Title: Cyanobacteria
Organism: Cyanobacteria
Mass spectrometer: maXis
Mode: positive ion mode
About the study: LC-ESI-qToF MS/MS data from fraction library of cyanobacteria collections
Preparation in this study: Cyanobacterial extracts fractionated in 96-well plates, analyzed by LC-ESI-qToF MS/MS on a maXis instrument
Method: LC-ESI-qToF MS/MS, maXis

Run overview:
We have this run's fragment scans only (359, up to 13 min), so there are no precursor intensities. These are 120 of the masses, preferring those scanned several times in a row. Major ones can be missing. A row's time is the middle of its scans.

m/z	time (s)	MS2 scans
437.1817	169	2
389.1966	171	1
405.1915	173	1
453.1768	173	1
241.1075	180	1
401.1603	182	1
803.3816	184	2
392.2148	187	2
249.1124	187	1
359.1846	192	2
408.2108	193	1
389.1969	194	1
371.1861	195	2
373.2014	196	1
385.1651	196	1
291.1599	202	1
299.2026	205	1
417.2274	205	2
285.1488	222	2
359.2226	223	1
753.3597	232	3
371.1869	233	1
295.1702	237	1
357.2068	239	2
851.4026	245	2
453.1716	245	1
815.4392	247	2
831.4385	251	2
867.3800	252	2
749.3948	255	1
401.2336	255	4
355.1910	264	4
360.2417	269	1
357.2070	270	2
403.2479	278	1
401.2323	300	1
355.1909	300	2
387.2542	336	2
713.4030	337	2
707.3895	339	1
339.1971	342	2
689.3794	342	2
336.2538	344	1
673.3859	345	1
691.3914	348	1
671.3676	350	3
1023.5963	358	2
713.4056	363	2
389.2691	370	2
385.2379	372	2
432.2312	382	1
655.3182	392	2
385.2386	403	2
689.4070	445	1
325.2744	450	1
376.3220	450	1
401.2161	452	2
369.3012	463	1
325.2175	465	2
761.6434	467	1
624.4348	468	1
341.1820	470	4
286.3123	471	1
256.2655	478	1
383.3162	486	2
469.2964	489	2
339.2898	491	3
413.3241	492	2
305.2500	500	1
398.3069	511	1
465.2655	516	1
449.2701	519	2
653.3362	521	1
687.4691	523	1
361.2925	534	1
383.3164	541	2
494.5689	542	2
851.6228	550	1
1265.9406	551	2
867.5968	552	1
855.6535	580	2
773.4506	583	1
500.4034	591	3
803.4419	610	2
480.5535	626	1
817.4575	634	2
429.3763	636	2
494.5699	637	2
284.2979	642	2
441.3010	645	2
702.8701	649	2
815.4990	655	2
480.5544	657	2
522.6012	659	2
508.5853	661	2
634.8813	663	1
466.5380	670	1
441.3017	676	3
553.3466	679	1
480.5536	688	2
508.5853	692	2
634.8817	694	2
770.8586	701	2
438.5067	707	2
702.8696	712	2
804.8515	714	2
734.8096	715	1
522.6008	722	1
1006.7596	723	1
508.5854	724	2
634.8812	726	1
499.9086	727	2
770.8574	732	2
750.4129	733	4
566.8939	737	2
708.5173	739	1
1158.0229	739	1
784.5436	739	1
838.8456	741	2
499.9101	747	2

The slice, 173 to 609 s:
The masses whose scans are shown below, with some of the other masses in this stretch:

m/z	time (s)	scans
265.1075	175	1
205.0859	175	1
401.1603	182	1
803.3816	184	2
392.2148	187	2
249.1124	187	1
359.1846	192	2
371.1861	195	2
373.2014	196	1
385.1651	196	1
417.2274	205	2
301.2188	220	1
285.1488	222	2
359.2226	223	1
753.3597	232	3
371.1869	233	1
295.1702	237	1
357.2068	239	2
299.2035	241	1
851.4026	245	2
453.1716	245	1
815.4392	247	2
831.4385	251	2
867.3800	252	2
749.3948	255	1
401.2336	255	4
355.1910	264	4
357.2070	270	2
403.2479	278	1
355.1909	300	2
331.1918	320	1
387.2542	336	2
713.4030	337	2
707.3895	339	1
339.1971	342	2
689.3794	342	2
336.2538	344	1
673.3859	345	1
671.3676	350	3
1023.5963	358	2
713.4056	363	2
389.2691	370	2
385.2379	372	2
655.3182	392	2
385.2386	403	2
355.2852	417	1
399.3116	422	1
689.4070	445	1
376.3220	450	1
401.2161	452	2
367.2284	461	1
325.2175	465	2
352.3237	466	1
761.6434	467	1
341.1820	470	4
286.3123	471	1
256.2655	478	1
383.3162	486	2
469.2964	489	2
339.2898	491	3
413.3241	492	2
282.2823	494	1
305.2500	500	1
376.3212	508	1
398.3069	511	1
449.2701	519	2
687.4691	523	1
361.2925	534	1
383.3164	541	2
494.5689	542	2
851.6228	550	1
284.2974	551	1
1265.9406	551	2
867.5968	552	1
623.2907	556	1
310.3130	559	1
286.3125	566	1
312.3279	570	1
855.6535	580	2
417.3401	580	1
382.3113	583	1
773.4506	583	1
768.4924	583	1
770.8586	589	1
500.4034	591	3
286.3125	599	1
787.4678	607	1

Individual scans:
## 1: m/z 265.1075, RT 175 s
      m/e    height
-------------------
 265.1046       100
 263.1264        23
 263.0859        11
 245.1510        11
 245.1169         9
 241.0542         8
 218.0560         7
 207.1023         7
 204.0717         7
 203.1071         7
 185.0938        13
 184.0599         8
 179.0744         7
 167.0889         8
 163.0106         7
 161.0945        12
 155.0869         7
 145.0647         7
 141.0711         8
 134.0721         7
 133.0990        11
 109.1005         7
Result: Best ion formula, uncertain: C14H17O5+.

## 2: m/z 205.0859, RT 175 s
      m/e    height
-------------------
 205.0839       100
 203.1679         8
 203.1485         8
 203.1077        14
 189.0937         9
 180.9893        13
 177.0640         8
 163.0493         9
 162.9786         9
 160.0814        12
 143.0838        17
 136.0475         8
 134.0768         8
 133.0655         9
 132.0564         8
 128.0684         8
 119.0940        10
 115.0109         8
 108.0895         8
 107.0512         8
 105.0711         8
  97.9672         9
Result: Best ion formula, uncertain: C12H13O3+. Another ion of the same compound would help confirm this.

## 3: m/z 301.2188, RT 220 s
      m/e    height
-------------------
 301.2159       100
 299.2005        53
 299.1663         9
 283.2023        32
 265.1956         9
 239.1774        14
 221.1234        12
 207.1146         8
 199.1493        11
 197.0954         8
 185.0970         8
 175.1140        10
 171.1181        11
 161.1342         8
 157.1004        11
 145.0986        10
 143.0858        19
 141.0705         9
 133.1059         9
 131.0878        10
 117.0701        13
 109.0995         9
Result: Best ion formula, uncertain: C20H29O2+.
Annotated peaks:
109.0995 C8H13+ (loss of C12H16O2)
117.0701 C9H9+ (loss of C11H20O2)
141.0705 C11H9+ (loss of C9H20O2)
143.0858 C11H11+ (loss of C9H18O2)
157.1004 C12H13+ (loss of C8H16O2)
161.1342 C12H17+ (loss of C8H12O2)
171.1181 C13H15+ (loss of C7H14O2)
185.0970 C13H13O+ (loss of C7H16O)
199.1493 C15H19+ (loss of C5H10O2)
239.1774 C18H23+ (loss of C2H6O2)
265.1956 C20H25+ (loss of 2 H2O)
283.2023 C20H27O+ (loss of H2O)
301.2159 precursor

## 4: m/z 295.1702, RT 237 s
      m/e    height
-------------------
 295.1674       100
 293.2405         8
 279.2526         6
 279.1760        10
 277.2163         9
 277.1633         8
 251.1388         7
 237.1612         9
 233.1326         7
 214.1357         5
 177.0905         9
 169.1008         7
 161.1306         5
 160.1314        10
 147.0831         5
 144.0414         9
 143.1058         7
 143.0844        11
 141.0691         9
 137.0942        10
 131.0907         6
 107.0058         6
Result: Best ion formula, uncertain: C20H23O2+.

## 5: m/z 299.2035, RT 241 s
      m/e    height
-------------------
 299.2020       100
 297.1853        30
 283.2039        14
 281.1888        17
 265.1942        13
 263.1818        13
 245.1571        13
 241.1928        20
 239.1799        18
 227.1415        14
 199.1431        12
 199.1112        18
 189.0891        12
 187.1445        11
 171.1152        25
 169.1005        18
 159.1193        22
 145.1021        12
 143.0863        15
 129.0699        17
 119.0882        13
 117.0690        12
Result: Best ion formula, uncertain: C20H27O2+.
Annotated peaks:
117.0690 C9H9+ (loss of C11H18O2)
129.0699 C10H9+ (loss of C10H18O2)
143.0863 C11H11+ (loss of C9H16O2)
145.1021 C11H13+ (loss of C9H14O2)
169.1005 C13H13+ (loss of C7H14O2)
171.1152 C13H15+ (loss of C7H12O2)
189.0891 C12H13O2+ (loss of C8H14)
199.1112 C14H15O+ (loss of C6H12O)
227.1415 C16H19O+ (loss of C4H8O)
239.1799 C18H23+ (loss of C2H4O2)
241.1928 C18H25+ (loss of C2H2O2)
263.1818 C20H23+ (loss of 2 H2O)
281.1888 C20H25O+ (loss of H2O)
299.2020 precursor

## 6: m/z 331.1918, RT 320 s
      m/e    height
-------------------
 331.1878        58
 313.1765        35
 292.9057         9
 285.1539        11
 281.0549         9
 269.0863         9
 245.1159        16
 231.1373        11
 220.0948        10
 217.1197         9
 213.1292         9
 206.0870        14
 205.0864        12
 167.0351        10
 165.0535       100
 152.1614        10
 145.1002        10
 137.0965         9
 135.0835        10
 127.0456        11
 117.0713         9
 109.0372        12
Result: Best ion formula, uncertain: C20H27O4+.
Annotated peaks:
117.0713 C9H9+
137.0965 C9H13O+ (loss of C11H14O3)
145.1002 C11H13+ (loss of C9H14O4)
165.0535 C9H9O3+ (loss of C11H18O)
167.0351 C8H7O4+ (loss of C12H20)
205.0864 C12H13O3+ (loss of C8H14O)
213.1292 C15H17O+ (loss of C5H10O3)
217.1197 C14H17O2+ (loss of C6H10O2)
231.1373 C15H19O2+ (loss of C5H8O2)
245.1159 C15H17O3+ (loss of C5H10O)
313.1765 C20H25O3+ (loss of H2O)
331.1878 precursor
Chance of each structure for C20H26O4 [M+H]+:
CCOc1cc2c(cc1O)C(=O)CC1C2CCC2(C)C(O)CCC12: 13%
CC(=O)Oc1ccc2c(c1O)CCC1C2CCC2(C)C(O)CCC12: 11%
CC(=O)Oc1cc2c(cc1O)CCC1C2CCC2(C)C(O)CCC12: 7%
17beta-estradiol 3-O-carboxymethyl ether, CC12CCC3c4ccc(OCC(=O)O)cc4CCC3C1CCC2O: 7%
other: 62%

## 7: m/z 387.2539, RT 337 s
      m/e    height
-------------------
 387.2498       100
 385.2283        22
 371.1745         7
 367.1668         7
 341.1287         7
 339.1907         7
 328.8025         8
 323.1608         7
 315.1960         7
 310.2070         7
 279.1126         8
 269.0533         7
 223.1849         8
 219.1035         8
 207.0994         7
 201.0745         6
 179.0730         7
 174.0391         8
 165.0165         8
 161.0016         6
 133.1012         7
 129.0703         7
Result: Best ion formula, uncertain: C22H36NaO4+. A better scan would help confirm this.

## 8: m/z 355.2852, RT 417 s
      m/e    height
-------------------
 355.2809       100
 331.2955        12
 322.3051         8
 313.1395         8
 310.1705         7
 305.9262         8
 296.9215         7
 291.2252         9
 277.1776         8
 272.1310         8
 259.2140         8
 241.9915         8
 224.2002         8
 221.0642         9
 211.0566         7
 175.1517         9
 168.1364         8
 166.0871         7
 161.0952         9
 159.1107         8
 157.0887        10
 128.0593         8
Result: Best ion formula, uncertain: C19H40NaO4+. Another ion of the same compound would help confirm this.

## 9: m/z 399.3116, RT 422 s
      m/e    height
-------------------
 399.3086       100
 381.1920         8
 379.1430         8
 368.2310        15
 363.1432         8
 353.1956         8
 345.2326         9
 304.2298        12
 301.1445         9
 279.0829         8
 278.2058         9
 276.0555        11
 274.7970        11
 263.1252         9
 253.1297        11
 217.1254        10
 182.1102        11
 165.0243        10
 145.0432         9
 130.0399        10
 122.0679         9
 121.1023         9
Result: Best ion formula, uncertain: C21H44NaO5+. Another ion of the same compound would help confirm this.

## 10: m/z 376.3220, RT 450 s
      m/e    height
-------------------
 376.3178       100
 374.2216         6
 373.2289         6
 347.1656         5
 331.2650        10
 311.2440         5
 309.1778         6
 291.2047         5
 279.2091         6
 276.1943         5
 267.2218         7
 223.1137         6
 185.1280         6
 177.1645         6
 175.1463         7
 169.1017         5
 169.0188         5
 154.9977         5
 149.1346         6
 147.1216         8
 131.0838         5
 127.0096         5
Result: Best ion formula, uncertain: C24H42NO2+.

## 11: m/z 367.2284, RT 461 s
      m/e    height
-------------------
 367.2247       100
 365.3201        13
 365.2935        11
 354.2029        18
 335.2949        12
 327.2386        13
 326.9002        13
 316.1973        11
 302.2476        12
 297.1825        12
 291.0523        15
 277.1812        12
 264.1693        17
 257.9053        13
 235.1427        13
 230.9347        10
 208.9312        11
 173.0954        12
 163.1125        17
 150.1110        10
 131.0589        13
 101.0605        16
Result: Best ion formula, uncertain: C22H32NaO3+. Another ion of the same compound would help confirm this.

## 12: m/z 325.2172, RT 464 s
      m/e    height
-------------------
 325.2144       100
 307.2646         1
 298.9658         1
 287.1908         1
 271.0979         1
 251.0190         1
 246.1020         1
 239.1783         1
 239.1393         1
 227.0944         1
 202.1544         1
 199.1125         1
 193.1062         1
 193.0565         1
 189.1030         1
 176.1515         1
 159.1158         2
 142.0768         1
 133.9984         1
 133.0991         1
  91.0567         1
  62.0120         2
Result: Best ion formula, uncertain: C20H30NaO2+. Another ion of the same compound would help confirm this.

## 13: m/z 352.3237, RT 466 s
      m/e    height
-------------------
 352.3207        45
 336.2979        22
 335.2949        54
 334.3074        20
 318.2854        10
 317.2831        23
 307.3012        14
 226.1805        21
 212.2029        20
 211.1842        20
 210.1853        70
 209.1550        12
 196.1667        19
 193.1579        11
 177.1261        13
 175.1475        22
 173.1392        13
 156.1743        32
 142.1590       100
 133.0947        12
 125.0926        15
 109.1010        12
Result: Best ion formula, uncertain: C22H42NO2+.
Annotated peaks:
109.1010 C8H13+
142.1590 C9H20N+
156.1743 C10H22N+ (loss of C12H20O2)
175.1475 C13H19+
177.1261 C12H17O+
193.1579 C13H21O+ (loss of C9H21NO)
209.1550 C13H21O2+ (loss of C9H21N)
210.1853 C13H24NO+ (loss of C9H18O)
212.2029 C13H26NO+ (loss of C9H16O)
226.1805 C13H24NO2+ (loss of C9H18)
307.3012 C21H39O+ (loss of CH3NO)
317.2831 C22H37O+ (loss of H2O + NH3)
334.3074 C22H40NO+ (loss of H2O)
335.2949 C22H39O2+ (loss of NH3)
352.3207 precursor

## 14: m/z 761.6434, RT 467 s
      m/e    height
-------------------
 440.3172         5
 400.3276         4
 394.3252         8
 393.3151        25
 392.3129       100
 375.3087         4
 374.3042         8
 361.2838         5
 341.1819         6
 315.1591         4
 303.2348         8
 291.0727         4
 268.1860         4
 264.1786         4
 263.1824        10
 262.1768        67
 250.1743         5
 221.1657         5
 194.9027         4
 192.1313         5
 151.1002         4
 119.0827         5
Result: Best ion formula, uncertain: C44H86N2NaO6+. A better scan would help confirm this.
Annotated peaks:
221.1657 C13H21N2O+
262.1768 C14H25NNaO2+
268.1860 C13H27NNaO3+
303.2348 C20H31O2+
394.3252 C22H45NNaO3+

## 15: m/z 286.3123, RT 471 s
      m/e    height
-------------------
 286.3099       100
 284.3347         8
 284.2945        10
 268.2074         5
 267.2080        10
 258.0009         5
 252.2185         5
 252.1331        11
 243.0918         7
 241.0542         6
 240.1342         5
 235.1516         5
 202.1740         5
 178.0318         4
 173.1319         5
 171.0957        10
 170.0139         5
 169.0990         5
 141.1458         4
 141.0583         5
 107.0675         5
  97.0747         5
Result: Best ion formula, uncertain: C18H40NO+. A better scan would help confirm this.

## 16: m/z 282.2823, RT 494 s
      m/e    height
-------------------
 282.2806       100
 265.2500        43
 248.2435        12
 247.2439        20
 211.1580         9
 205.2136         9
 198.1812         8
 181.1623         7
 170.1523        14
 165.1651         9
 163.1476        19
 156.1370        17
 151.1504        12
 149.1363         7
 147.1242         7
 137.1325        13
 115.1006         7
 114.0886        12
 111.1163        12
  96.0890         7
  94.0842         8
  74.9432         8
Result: A weak lead: FA 18:1 amide, C18H35NO, [M+H]+.

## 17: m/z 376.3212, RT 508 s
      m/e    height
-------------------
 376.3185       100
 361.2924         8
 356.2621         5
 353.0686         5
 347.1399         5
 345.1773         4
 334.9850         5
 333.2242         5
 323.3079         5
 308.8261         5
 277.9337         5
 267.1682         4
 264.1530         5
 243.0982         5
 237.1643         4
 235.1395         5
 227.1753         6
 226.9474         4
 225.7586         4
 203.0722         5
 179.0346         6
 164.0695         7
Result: Best ion formula, uncertain: C24H42NO2+. A better scan would help confirm this.

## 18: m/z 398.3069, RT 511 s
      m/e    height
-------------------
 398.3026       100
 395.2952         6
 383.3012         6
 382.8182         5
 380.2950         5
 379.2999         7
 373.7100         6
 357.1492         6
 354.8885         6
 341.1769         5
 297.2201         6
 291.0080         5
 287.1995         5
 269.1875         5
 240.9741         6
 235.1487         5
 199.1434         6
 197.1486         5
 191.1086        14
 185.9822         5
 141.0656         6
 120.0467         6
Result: Best ion formula, uncertain: C24H41NNaO2+. Another ion of the same compound would help confirm this.

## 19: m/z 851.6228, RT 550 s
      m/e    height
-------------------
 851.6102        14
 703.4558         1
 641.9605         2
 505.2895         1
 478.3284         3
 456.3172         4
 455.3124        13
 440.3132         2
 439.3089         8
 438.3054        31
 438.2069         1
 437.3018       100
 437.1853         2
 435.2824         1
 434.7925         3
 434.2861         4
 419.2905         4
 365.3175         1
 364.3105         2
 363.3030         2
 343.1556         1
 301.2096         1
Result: Best ion formula, uncertain: C54H84NaO6+.
Chance of each structure for C27H42O3 [2M+Na]+:
diosgenin, CC1CCC2(OC1)OC1CC3C4CC=C5CC(O)CCC5(C)C4CCC3(C)C1C2C: 29%
other: 71%

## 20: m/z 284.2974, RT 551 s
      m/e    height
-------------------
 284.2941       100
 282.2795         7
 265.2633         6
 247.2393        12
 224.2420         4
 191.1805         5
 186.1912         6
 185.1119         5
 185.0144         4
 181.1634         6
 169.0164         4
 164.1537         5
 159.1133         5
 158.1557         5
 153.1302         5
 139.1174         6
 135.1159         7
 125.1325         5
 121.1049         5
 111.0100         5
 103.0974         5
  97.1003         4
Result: Best ion formula, uncertain: C18H38NO+. A better scan would help confirm this.

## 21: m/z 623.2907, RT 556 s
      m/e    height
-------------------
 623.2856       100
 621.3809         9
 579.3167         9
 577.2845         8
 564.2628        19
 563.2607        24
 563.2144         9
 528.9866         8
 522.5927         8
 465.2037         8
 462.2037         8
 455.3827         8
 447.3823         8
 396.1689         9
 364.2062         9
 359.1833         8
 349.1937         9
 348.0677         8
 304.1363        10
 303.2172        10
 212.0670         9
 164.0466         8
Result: Ion C36H39N4O6+, likely [M+H]+ of C36H38N4O6; structure open. Class: Tetrapyrroles and derivatives. A better scan would help confirm this.
Annotated peaks:
212.0670 C8H10N3O4+
364.2062 C27H26N+
396.1689 C25H22N3O2+
563.2144 C34H31N2O6+ (loss of C2H8N2)
563.2607 C34H35N4O4+ (loss of C2H4O2)
577.2845 C35H37N4O4+ (loss of CH2O2)
623.2856 precursor

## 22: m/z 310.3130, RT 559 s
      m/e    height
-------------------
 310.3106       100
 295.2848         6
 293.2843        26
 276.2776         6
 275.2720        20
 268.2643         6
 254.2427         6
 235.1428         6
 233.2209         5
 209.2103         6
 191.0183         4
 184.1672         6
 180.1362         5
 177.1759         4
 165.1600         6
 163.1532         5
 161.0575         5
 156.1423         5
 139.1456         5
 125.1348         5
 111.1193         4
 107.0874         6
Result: Best ion formula, uncertain: C20H40NO+.

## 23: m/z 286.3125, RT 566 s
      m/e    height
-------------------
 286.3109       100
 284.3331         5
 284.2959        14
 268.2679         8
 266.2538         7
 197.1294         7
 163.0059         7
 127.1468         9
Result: Ion formula C18H40NO+; adduct and structure open. A better scan would help confirm this.

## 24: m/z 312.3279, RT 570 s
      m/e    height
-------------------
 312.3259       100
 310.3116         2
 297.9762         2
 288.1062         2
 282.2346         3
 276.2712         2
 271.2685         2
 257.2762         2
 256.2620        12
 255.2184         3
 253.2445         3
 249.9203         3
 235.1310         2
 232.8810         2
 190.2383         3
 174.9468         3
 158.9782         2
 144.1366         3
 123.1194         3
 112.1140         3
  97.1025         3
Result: Best ion formula, uncertain: C20H42NO+. A better scan would help confirm this.

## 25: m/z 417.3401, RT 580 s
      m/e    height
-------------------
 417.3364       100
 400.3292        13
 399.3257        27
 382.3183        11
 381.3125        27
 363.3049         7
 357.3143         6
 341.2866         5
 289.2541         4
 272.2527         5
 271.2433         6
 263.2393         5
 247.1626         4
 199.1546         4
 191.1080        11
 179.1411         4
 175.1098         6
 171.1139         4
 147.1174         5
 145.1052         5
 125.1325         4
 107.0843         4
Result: Best ion formula, uncertain: C27H45O3+.
Annotated peaks:
107.0843 C8H11+
125.1325 C9H17+
147.1174 C11H15+
175.1098 C12H15O+
179.1411 C12H19O+
191.1080 C12H15O2+
263.2393 C18H31O+ (loss of C9H14O2)
271.2433 C20H31+ (loss of C7H14O3)
289.2541 C20H33O+ (loss of C7H12O2)
341.2866 C24H37O+ (loss of C3H8O2)
357.3143 C25H41O+ (loss of C2H4O2)
363.3049 C27H39+ (loss of 3 H2O)
381.3125 C27H41O+ (loss of 2 H2O)
399.3257 C27H43O2+ (loss of H2O)
417.3364 precursor

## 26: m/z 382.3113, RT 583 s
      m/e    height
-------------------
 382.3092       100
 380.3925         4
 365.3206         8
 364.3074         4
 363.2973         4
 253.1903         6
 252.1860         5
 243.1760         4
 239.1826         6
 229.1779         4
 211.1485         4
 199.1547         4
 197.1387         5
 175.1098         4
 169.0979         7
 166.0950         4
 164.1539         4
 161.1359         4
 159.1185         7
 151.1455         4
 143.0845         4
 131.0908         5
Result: Ion formula C24H41NNaO+; adduct and structure open. Another ion of the same compound would help confirm this.

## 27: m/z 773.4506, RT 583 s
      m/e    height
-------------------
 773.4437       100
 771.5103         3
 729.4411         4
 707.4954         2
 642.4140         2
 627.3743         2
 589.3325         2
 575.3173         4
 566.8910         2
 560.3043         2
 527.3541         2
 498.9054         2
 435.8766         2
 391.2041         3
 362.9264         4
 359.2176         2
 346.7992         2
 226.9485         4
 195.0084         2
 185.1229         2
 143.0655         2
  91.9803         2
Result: Tentatively Monactin, CCC1CC2CCC(O2)C(C)C(=O)OC(C)CC2CCC(O2)C(C)C(=O)OC(C)CC2CCC(O2)C(C)C(=O)OC(C)CC2CCC(O2)C(C)C(=O)O1 (C41H66O12, [M+Na]+).

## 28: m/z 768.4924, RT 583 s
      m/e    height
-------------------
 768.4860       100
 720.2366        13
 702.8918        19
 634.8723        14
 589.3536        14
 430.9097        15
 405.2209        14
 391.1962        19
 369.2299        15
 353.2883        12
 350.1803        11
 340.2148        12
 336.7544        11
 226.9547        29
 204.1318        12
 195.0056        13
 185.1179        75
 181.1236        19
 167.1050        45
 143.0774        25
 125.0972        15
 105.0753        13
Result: Elutes with scan 27, and together they fit one molecule, C41H66O12, as [M+Na]+ there and [M+NH4]+ here. The ion is then C41H70NO12+.
Annotated peaks:
125.0972 C8H13O+
167.1050 C10H15O2+
181.1236 C11H17O2+
185.1179 C10H17O3+
340.2148 C18H30NO5+
350.1803 C15H28NO8+
391.1962 C18H31O9+
405.2209 C30H29O+
589.3536 C30H53O11+ (loss of C11H17NO)
768.4860 precursor

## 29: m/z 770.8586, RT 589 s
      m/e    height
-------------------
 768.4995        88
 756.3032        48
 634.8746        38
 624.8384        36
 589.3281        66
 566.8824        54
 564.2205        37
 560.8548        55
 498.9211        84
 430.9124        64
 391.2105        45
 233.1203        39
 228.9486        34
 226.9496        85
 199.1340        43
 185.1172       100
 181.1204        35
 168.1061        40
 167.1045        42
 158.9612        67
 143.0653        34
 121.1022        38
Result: Probably not a sample metabolite as such: salt cluster ion, C11H7O18F6Na10+. A better scan would help confirm this.

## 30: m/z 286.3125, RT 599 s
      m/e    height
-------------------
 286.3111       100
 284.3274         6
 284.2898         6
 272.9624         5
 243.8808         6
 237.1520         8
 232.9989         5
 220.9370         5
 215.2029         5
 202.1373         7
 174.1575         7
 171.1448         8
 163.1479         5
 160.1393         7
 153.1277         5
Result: Ion formula C18H40NO+; adduct and structure open. A better scan would help confirm this.

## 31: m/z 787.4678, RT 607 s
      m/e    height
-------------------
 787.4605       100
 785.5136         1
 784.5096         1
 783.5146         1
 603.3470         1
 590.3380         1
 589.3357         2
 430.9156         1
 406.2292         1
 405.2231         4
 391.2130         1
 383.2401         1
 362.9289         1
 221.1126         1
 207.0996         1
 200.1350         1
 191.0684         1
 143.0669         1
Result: Likely Dinactin, CCC1CC2CCC(O2)C(C)C(=O)OC(C)CC2CCC(O2)C(C)C(=O)OC(CC)CC2CCC(O2)C(C)C(=O)OC(C)CC2CCC(O2)C(C)C(=O)O1 or a close isomer (C42H68O12, [M+Na]+). Class: Macrolides and analogues.
Annotated peaks:
143.0669 C5H12NaO3+
221.1126 C11H18NaO3+
787.4605 precursor
Chance of each structure for C42H68O12 [M+Na]+:
Dinactin, CCC1CC2CCC(O2)C(C)C(=O)OC(C)CC2CCC(O2)C(C)C(=O)OC(CC)CC2CCC(O2)C(C)C(=O)OC(C)CC2CCC(O2)C(C)C(=O)O1: 67%
CCC1CC2CCC(O2)C(C)C(=O)OC(CC)CC2CCC(O2)C(C)C(=O)OC(C)CC2CCC(O2)C(C)C(=O)OC(CC)CC2CCC(CC(=O)O1)O2 (in silico): 5%
other: 28%

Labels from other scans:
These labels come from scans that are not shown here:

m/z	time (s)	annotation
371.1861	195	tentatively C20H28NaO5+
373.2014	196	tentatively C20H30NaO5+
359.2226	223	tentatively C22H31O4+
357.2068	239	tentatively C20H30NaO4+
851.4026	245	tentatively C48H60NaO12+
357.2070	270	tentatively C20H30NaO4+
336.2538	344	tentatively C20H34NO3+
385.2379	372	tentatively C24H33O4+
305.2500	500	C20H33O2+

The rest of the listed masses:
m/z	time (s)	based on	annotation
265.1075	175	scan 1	tentatively C14H17O5+
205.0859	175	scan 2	tentatively C12H13O3+
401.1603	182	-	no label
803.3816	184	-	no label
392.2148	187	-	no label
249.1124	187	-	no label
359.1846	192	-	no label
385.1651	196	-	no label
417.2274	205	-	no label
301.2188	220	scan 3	tentatively C20H29O2+
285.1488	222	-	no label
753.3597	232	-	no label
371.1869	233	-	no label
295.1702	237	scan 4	tentatively C20H23O2+
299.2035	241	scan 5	tentatively C20H27O2+
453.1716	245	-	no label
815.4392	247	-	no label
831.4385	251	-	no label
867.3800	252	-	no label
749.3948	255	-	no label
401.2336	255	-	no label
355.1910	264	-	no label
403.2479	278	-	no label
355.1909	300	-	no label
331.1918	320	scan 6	tentatively C20H27O4+
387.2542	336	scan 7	tentatively C22H36NaO4+
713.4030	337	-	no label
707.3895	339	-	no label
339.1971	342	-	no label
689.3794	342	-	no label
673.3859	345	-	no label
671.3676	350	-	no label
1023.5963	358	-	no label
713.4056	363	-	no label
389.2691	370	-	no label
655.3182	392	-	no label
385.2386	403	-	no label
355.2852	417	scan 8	tentatively C19H40NaO4+
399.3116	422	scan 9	tentatively C21H44NaO5+
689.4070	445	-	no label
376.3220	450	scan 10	tentatively C24H42NO2+
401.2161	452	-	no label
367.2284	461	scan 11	tentatively C22H32NaO3+
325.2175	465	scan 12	tentatively C20H30NaO2+
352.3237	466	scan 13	tentatively C22H42NO2+
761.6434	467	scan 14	tentatively C44H86N2NaO6+
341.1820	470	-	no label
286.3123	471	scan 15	tentatively C18H40NO+
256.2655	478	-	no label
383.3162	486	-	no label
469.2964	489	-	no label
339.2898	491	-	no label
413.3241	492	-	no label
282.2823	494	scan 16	tentatively FA 18:1 amide, C18H35NO [M+H]+, usually a lab contaminant
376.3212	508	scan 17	tentatively C24H42NO2+
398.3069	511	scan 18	tentatively C24H41NNaO2+
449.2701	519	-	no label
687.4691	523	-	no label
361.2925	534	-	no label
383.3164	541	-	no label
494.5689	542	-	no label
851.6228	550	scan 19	tentatively C54H84NaO6+
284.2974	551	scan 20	tentatively C18H38NO+
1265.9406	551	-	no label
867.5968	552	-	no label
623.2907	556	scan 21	probably C36H38N4O6 [M+H]+
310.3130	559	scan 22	tentatively C20H40NO+
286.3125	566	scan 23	probably C18H40NO+
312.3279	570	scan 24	tentatively C20H42NO+
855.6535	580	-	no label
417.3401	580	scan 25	tentatively C27H45O3+
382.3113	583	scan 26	probably C24H41NNaO+
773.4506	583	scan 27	tentatively Monactin, C41H66O12 [M+Na]+
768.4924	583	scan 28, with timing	probably [M+NH4]+ of the molecule that gives 773.4506 (tentatively Monactin)
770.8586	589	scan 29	probably a salt cluster ion
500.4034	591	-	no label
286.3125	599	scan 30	probably C18H40NO+
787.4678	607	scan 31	likely Dinactin or an isomer, C42H68O12 [M+Na]+

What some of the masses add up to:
- At 583 s, 2 masses probably come from one molecule, tentatively Monactin (C41H66O12): 773.4506 [M+Na]+ and 768.4924 [M+NH4]+.